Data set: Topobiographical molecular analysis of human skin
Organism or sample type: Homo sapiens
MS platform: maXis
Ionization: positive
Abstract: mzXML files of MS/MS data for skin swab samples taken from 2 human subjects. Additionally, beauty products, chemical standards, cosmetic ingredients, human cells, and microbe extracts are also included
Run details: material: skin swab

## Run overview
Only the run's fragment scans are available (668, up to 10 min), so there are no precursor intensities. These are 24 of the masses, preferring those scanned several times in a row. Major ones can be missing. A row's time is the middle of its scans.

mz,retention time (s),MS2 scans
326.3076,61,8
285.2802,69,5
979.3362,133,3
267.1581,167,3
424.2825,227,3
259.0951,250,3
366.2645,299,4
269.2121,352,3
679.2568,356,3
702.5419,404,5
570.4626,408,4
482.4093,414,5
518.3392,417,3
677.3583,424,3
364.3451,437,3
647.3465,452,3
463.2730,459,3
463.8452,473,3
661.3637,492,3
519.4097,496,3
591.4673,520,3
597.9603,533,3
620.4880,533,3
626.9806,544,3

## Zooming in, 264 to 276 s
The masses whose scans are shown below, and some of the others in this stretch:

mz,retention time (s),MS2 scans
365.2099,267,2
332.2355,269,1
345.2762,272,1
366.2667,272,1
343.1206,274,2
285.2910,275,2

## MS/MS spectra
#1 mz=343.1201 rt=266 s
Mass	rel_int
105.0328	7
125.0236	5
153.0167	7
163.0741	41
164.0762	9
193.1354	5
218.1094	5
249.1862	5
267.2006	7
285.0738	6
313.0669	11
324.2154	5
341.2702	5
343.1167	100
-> Tentatively 6-Demethoxytangeretin, COc1ccc(-c2cc(=O)c3c(OC)cc(OC)c(OC)c3o2)cc1 or a related isomer (C19H18O6, [M+H]+). A better scan would help confirm this.
Possible structures for C19H18O6 [M+H]+ (probability): 6-Demethoxytangeretin, COc1ccc(-c2cc(=O)c3c(OC)cc(OC)c(OC)c3o2)cc1 (0.29); Scutellarein tetramethyl ether, COc1ccc(-c2cc(=O)c3c(OC)c(OC)c(OC)cc3o2)cc1 (0.03); 6,7,8-trimethoxy-2-(4-methoxyphenyl)chromen-4-one, COc1ccc(-c2cc(=O)c3cc(OC)c(OC)c(OC)c3o2)cc1 (0.03); not listed (0.65)
Peak formulas, by exact mass: 105.0328 = C7H5O+; 125.0236 = C6H5O3+; 153.0167 = C7H5O4+; 163.0741 = C10H11O2+; 285.0738 = C16H13O5+ loss of C3H6O; 313.0669 = C17H13O6+ loss of C2H6; 343.1167 = C19H19O6+ precursor

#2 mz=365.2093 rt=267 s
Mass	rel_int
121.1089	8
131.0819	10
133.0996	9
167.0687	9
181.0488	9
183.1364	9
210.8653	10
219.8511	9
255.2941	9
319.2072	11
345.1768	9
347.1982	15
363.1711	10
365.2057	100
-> Best ion formula, uncertain: C22H30NaO3+. This ion alone may not settle the call.

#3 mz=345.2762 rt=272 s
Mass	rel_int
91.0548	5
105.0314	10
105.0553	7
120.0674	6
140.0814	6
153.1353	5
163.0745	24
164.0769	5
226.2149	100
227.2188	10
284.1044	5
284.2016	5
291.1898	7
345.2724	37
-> Best ion formula, uncertain: C18H37N2O4+.
Possible structures for C18H36N2O4 [M+H]+ (probability): CCCCCCCCCCCC(=O)NCCN(CCO)CC(=O)O (0.46); not listed (0.54)
Peak formulas, by exact mass: 91.0548 = C7H7+; 105.0314 = C7H5O+; 105.0553 = C4H9O3+; 163.0745 = C10H11O2+; 226.2149 = C14H28NO+; 345.2724 = C18H37N2O4+ precursor

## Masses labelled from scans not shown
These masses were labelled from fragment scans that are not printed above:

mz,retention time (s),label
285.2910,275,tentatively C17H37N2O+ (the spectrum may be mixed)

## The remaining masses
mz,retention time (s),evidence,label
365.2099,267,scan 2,tentatively C22H30NaO3+
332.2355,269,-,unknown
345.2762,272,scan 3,tentatively C18H37N2O4+
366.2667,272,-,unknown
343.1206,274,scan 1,"tentatively 6-Demethoxytangeretin or an isomer, C19H18O6 [M+H]+"